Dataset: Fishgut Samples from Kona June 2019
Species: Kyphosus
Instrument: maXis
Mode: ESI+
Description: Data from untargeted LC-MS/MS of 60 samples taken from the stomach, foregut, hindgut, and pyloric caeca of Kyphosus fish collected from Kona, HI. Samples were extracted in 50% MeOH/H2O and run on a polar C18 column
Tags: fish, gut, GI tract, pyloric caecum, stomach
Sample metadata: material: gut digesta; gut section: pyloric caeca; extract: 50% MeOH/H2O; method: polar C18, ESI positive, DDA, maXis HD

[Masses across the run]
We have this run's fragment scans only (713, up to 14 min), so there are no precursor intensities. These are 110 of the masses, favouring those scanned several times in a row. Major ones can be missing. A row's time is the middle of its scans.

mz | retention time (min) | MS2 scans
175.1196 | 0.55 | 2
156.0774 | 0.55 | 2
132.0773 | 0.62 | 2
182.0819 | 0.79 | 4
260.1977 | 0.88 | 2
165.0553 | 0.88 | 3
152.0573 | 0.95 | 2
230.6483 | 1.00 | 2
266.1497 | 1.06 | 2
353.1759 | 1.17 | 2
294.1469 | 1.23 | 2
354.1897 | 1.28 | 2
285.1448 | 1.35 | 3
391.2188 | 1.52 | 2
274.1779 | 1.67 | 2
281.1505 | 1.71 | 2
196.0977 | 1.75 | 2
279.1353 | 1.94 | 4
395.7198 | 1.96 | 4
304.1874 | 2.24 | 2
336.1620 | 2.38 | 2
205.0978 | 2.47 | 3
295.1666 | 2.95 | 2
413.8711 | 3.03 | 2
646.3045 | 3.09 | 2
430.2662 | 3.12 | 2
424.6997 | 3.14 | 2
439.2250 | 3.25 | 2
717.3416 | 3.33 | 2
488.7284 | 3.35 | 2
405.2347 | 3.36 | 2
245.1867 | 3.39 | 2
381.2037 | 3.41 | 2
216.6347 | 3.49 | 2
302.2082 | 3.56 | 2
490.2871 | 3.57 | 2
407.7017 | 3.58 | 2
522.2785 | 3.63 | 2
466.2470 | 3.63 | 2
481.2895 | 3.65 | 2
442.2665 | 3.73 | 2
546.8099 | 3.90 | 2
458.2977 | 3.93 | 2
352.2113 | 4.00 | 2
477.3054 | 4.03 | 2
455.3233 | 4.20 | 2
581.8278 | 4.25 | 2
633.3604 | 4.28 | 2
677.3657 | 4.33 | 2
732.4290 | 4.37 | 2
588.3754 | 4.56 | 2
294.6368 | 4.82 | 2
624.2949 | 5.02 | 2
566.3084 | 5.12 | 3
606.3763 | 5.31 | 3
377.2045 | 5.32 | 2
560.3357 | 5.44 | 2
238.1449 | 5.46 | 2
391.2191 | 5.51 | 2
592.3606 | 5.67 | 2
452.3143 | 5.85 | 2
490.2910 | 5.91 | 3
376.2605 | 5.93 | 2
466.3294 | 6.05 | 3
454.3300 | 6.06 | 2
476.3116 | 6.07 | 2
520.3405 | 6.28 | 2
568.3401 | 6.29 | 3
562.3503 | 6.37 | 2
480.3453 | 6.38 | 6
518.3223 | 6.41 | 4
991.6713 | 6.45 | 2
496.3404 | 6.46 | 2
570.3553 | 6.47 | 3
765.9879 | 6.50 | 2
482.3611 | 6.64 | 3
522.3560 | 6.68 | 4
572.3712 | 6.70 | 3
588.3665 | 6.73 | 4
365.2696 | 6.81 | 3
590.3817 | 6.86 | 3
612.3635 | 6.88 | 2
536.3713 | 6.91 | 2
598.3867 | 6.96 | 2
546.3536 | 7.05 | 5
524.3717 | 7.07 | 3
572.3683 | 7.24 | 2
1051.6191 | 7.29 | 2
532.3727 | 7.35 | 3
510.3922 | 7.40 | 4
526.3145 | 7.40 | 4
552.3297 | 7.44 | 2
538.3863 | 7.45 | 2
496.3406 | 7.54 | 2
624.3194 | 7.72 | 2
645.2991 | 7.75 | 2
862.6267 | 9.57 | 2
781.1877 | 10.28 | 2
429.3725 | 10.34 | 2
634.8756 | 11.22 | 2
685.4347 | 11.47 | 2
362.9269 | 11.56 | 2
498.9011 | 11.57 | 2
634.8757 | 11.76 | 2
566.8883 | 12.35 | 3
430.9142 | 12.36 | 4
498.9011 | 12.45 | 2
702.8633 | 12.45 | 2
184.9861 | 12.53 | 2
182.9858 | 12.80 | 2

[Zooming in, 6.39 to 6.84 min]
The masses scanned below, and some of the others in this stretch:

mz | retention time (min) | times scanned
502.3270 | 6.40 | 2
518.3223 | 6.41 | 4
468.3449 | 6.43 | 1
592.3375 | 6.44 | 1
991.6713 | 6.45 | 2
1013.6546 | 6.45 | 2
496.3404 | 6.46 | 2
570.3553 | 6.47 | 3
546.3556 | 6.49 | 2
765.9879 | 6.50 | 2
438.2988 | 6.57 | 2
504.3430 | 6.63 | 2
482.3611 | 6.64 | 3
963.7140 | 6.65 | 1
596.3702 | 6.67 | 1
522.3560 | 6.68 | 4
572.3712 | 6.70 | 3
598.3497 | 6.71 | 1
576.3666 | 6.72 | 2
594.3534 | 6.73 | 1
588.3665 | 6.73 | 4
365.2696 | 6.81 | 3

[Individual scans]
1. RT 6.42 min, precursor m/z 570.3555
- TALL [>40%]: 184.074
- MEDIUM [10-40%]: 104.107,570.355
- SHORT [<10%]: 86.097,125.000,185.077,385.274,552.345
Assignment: [M+H]+ of LPC 22:5, C30H52NO7P (rule-based lipid annotation).
Peak assignments:
  86.097 C5H12N+
  104.107 C5H14NO+
  125.000 C2H6O4P+
  184.074 C5H15NO4P+
  552.345 C30H51NO6P+ (loss of H2O)
  570.355 C30H53NO7P+ (precursor)

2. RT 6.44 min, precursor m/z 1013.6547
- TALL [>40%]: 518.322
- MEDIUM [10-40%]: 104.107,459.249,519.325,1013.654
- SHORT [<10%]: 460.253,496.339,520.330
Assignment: The ion is C48H100N2NaO14P2+. Confidence 0.99. Class: Glycerophospholipids.
Peak assignments:
  104.107 C5H14NO+
  1013.654 C48H100N2NaO14P2+ (precursor)

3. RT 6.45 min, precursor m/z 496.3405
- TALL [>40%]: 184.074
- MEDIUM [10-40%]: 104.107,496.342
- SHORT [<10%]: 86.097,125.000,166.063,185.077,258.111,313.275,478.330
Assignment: Level 3: LPC 16:0 | C24H50NO7P | [M+H]+.
Peak assignments:
  86.097 C5H12N+
  104.107 C5H14NO+
  125.000 C2H6O4P+
  184.074 C5H15NO4P+
  313.275 C19H37O3+ (loss of C5H14NO4P)
  478.330 C24H49NO6P+ (loss of H2O)
  496.342 C24H51NO7P+ (precursor)

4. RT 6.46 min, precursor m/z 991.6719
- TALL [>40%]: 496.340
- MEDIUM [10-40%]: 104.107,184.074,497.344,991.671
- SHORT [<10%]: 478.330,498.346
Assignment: Appears at about the same time as scan 3, and the two masses fit one molecule, C24H50NO7P, as [M+H]+ there and [2M+H]+ here. So this ion is probably C48H101N2O14P2+.
Peak assignments:
  104.107 C5H14NO+
  184.074 C5H15NO4P+
  478.330 C24H49NO6P+
  991.671 C48H101N2O14P2+ (precursor)

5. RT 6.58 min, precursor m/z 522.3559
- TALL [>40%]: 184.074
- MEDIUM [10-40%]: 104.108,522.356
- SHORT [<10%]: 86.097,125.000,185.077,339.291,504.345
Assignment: Lipid: LPC 18:1 (C26H52NO7P, [M+H]+).
Peak assignments:
  86.097 C5H12N+
  104.108 C5H14NO+
  125.000 C2H6O4P+
  184.074 C5H15NO4P+
  522.356 C26H53NO7P+ (precursor)

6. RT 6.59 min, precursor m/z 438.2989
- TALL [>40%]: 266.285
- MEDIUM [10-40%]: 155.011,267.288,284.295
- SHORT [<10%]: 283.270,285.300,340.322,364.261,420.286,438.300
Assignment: C21H44NO6P, [M+H]+: LPE O-16:1 or an isomer (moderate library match). Belongs to ether lysophosphatidylethanolamine.
Peak assignments:
  155.011 C3H8O5P+
  266.285 C18H36N+ (loss of C3H9O6P)
  284.295 C18H38NO+ (loss of C3H7O5P)
  364.261 C18H39NO4P+ (loss of C3H6O2)
  438.300 C21H45NO6P+ (precursor)

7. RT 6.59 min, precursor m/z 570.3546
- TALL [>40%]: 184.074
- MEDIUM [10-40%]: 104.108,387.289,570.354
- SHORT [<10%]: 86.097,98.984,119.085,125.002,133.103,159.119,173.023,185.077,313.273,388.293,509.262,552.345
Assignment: [M+H]+ of LPC 22:5, C30H52NO7P (rule-based lipid annotation). The chain is known only by its carbons and double bonds.
Peak assignments:
  104.108 C5H14NO+
  184.074 C5H15NO4P+
  313.273 C19H37O3+
  387.289 C25H39O3+ (loss of C5H14NO4P)
  570.354 C30H53NO7P+ (precursor)

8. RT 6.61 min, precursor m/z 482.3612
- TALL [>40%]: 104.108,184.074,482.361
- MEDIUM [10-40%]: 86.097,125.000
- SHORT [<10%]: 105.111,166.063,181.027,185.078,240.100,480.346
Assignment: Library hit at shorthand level: LPC O-16:0 | C24H52NO6P | [M+H]+. Class: ether lysophosphatidylcholine.
Peak assignments:
  86.097 C5H12N+
  104.108 C5H14NO+
  125.000 C2H6O4P+
  166.063 C5H13NO3P+
  184.074 C5H15NO4P+
  482.361 C24H53NO6P+ (precursor)

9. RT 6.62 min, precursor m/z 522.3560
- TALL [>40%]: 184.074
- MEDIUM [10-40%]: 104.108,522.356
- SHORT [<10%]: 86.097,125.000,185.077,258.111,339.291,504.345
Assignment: Lipid: LPC 18:1 (C26H52NO7P, [M+H]+). Double-bond position and branching are not determined.
Peak assignments:
  104.108 C5H14NO+
  125.000 C2H6O4P+
  184.074 C5H15NO4P+
  504.345 C26H51NO6P+ (loss of H2O)
  522.356 C26H53NO7P+ (precursor)

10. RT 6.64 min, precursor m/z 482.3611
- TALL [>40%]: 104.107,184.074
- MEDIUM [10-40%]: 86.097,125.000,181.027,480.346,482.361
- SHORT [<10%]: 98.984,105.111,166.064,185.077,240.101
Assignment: [M+H]+ of LPC O-16:0, C24H52NO6P; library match, given at the level the spectrum supports. Branching and the place of the chain on the backbone are not determined. Class: ether lysophosphatidylcholine.
Peak assignments:
  86.097 C5H12N+
  98.984 H4O4P+
  104.107 C5H14NO+
  125.000 C2H6O4P+
  166.064 C5H13NO3P+
  184.074 C5H15NO4P+
  482.361 C24H53NO6P+ (precursor)

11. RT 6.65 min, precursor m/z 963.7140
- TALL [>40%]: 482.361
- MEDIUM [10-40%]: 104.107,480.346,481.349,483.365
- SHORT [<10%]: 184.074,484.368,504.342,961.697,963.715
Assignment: Elutes with scan 8, and together they fit one molecule, C24H52NO6P, as [M+H]+ there and [2M+H]+ here. So this ion is probably C48H105N2O12P2+.
Peak assignments:
  104.107 C5H14NO+
  184.074 C5H15NO4P+
  480.346 C24H51NO6P+
  482.361 C24H53NO6P+
  963.715 C48H105N2O12P2+ (precursor)

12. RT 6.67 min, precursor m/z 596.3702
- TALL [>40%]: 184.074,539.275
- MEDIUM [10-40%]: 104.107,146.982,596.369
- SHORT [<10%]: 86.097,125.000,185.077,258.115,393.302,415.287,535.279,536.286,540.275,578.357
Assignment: Small ions: 104.107 C5H14NO+, 86.097 C5H12N+. Often a marker: 104.107 (choline); isomers are possible. No formula scored well. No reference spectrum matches.

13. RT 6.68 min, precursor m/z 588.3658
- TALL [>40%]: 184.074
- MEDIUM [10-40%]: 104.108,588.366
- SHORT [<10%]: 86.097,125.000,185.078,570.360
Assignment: [M+H]+ of PC 22:3, C30H54NO8P. Confidence 0.92.
Peak assignments:
  86.097 C5H12N+
  104.108 C5H14NO+
  125.000 C2H6O4P+
  184.074 C5H15NO4P+
  588.366 C30H55NO8P+ (precursor)

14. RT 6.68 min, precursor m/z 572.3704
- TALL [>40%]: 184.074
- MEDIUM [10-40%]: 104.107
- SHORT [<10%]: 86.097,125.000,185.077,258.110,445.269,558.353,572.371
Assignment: Level 3: LPC 22:4 | C30H54NO7P | [M+H]+. The chain is known only by its carbons and double bonds.
Peak assignments:
  104.107 C5H14NO+
  184.074 C5H15NO4P+
  572.371 C30H55NO7P+ (precursor)

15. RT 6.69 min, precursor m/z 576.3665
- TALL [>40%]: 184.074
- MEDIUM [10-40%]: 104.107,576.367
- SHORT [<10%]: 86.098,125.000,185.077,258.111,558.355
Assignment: Level 3: related to LPC 18:2, with +C3H4O (+56.0262 Da). That gives C29H54NO8P ([M+H]+).
Peak assignments:
  86.098 C5H12N+
  104.107 C5H14NO+
  125.000 C2H6O4P+
  184.074 C5H15NO4P+
  558.355 C29H53NO7P+ (loss of H2O)
  576.367 C29H55NO8P+ (precursor)

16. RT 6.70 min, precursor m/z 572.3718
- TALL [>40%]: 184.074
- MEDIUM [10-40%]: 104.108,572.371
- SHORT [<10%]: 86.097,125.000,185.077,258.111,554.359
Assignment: LPC 22:4, C30H54NO7P, [M+H]+; lysophosphatidylcholine by its class-specific fragments.
Peak assignments:
  104.108 C5H14NO+
  184.074 C5H15NO4P+
  572.371 C30H55NO7P+ (precursor)

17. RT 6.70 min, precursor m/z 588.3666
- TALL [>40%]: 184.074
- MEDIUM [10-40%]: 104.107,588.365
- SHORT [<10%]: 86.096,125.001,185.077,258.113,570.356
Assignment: [M+H]+ of PC 22:3, C30H54NO8P. Confidence 0.93.
Peak assignments:
  104.107 C5H14NO+
  184.074 C5H15NO4P+
  588.365 C30H55NO8P+ (precursor)

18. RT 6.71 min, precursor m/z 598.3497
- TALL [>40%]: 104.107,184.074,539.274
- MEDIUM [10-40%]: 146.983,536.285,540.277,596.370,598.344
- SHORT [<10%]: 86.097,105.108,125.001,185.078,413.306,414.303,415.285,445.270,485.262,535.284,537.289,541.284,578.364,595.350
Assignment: Appears at about the same time as scan 15, and together they fit one molecule, C29H54NO8P, as [M+H]+ there and [M+Na]+ here. So this ion is probably C29H54NNaO8P+.
Peak assignments:
  86.097 C5H12N+
  104.107 C5H14NO+
  146.983 C2H5NaO4P+
  539.274 C26H45NaO8P+ (loss of C3H9N)
  598.344 C29H54NNaO8P+ (precursor)

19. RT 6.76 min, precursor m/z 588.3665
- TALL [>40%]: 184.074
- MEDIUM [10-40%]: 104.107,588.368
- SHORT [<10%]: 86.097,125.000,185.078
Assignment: [M+H]+ of PC 22:3, C30H54NO8P. Confidence 0.90.
Peak assignments:
  104.107 C5H14NO+
  184.074 C5H15NO4P+
  588.368 C30H55NO8P+ (precursor)

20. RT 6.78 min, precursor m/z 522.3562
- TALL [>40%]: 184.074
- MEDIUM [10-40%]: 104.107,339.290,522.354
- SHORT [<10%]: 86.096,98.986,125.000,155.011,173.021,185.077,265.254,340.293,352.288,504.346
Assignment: Lipid: LPC 18:1 (C26H52NO7P, [M+H]+). The chain is known only by its carbons and double bonds.
Peak assignments:
  104.107 C5H14NO+
  125.000 C2H6O4P+
  184.074 C5H15NO4P+
  339.290 C21H39O3+ (loss of C5H14NO4P)
  504.346 C26H51NO6P+ (loss of H2O)
  522.354 C26H53NO7P+ (precursor)

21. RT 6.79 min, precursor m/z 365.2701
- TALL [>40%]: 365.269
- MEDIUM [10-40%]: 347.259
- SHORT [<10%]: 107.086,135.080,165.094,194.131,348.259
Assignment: C22H37O4+; most likely C22H36O4 as [M+H]+. No structure assigned. Confidence 0.92.
Peak assignments:
  107.086 C8H11+
  135.080 C9H11O+
  194.131 C12H18O2+•
  347.259 C22H35O3+ (loss of H2O)
  365.269 C22H37O4+ (precursor)

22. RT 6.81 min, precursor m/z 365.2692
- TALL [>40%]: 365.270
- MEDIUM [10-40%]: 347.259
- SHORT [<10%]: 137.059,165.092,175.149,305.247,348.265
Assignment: C22H37O4+; most likely C22H36O4 as [M+H]+. No structure assigned. Confidence 0.92.
Peak assignments:
  165.092 C10H13O2+
  175.149 C13H19+ (loss of C9H18O4)
  305.247 C20H33O2+ (loss of C2H4O2)
  347.259 C22H35O3+ (loss of H2O)
  365.270 C22H37O4+ (precursor)

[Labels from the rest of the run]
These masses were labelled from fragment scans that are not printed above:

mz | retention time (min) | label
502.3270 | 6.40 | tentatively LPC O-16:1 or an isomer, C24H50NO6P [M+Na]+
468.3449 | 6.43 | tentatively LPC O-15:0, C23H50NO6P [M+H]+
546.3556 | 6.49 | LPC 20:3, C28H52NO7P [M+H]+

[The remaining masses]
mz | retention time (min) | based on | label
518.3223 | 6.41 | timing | probably [M+Na]+ of the molecule that gives 496.3404 (LPC 16:0)
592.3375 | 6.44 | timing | probably [M+Na]+ of the molecule that gives 570.3553 (LPC 22:5)
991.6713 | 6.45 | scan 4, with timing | probably [2M+H]+ of the molecule that gives 496.3404 (LPC 16:0)
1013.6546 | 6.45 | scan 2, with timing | probably [2M+Na]+ of the molecule that gives 496.3404 (LPC 16:0)
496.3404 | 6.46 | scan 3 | LPC 16:0, C24H50NO7P [M+H]+
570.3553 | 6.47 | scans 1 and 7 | LPC 22:5, C30H52NO7P [M+H]+
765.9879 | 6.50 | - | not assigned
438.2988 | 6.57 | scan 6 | tentatively LPE O-16:1 or an isomer, C21H44NO6P [M+H]+
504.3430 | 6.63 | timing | probably [M+Na]+ of the molecule that gives 482.3611 (putatively LPC O-16:0)
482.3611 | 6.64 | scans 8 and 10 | putatively LPC O-16:0, C24H52NO6P [M+H]+
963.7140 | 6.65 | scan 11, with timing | probably [2M+H]+ of the molecule that gives 482.3611 (putatively LPC O-16:0)
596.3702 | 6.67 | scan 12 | not assigned
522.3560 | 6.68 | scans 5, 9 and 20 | LPC 18:1, C26H52NO7P [M+H]+
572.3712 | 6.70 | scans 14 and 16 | LPC 22:4, C30H54NO7P [M+H]+
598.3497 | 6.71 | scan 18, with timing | probably [M+Na]+ of the molecule that gives 576.3666 (C29H54NO8P)
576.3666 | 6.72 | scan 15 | probably C29H54NO8P [M+H]+
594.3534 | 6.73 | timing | probably [M+Na]+ of the molecule that gives 572.3712 (LPC 22:4)
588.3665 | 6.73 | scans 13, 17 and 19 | PC 22:3, C30H54NO8P [M+H]+
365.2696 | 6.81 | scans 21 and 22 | probably C22H36O4 [M+H]+

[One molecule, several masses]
- At 6.46 min, 4 masses probably come from one molecule, LPC 16:0 (C24H50NO7P): 496.3404 [M+H]+, 518.3223 [M+Na]+, 991.6713 [2M+H]+ and 1013.6546 [2M+Na]+.
- At 6.47 min, 2 masses probably come from one molecule, LPC 22:5 (C30H52NO7P): 570.3553 [M+H]+ and 592.3375 [M+Na]+.
- At 6.64 min, 3 masses probably come from one molecule, putatively LPC O-16:0 (C24H52NO6P): 482.3611 [M+H]+, 504.3430 [M+Na]+ and 963.7140 [2M+H]+.
- At 6.70 min, 2 masses probably come from one molecule, LPC 22:4 (C30H54NO7P): 572.3712 [M+H]+ and 594.3534 [M+Na]+.
- At 6.72 min, 2 masses probably come from one molecule, C29H54NO8P: 576.3666 [M+H]+ and 598.3497 [M+Na]+.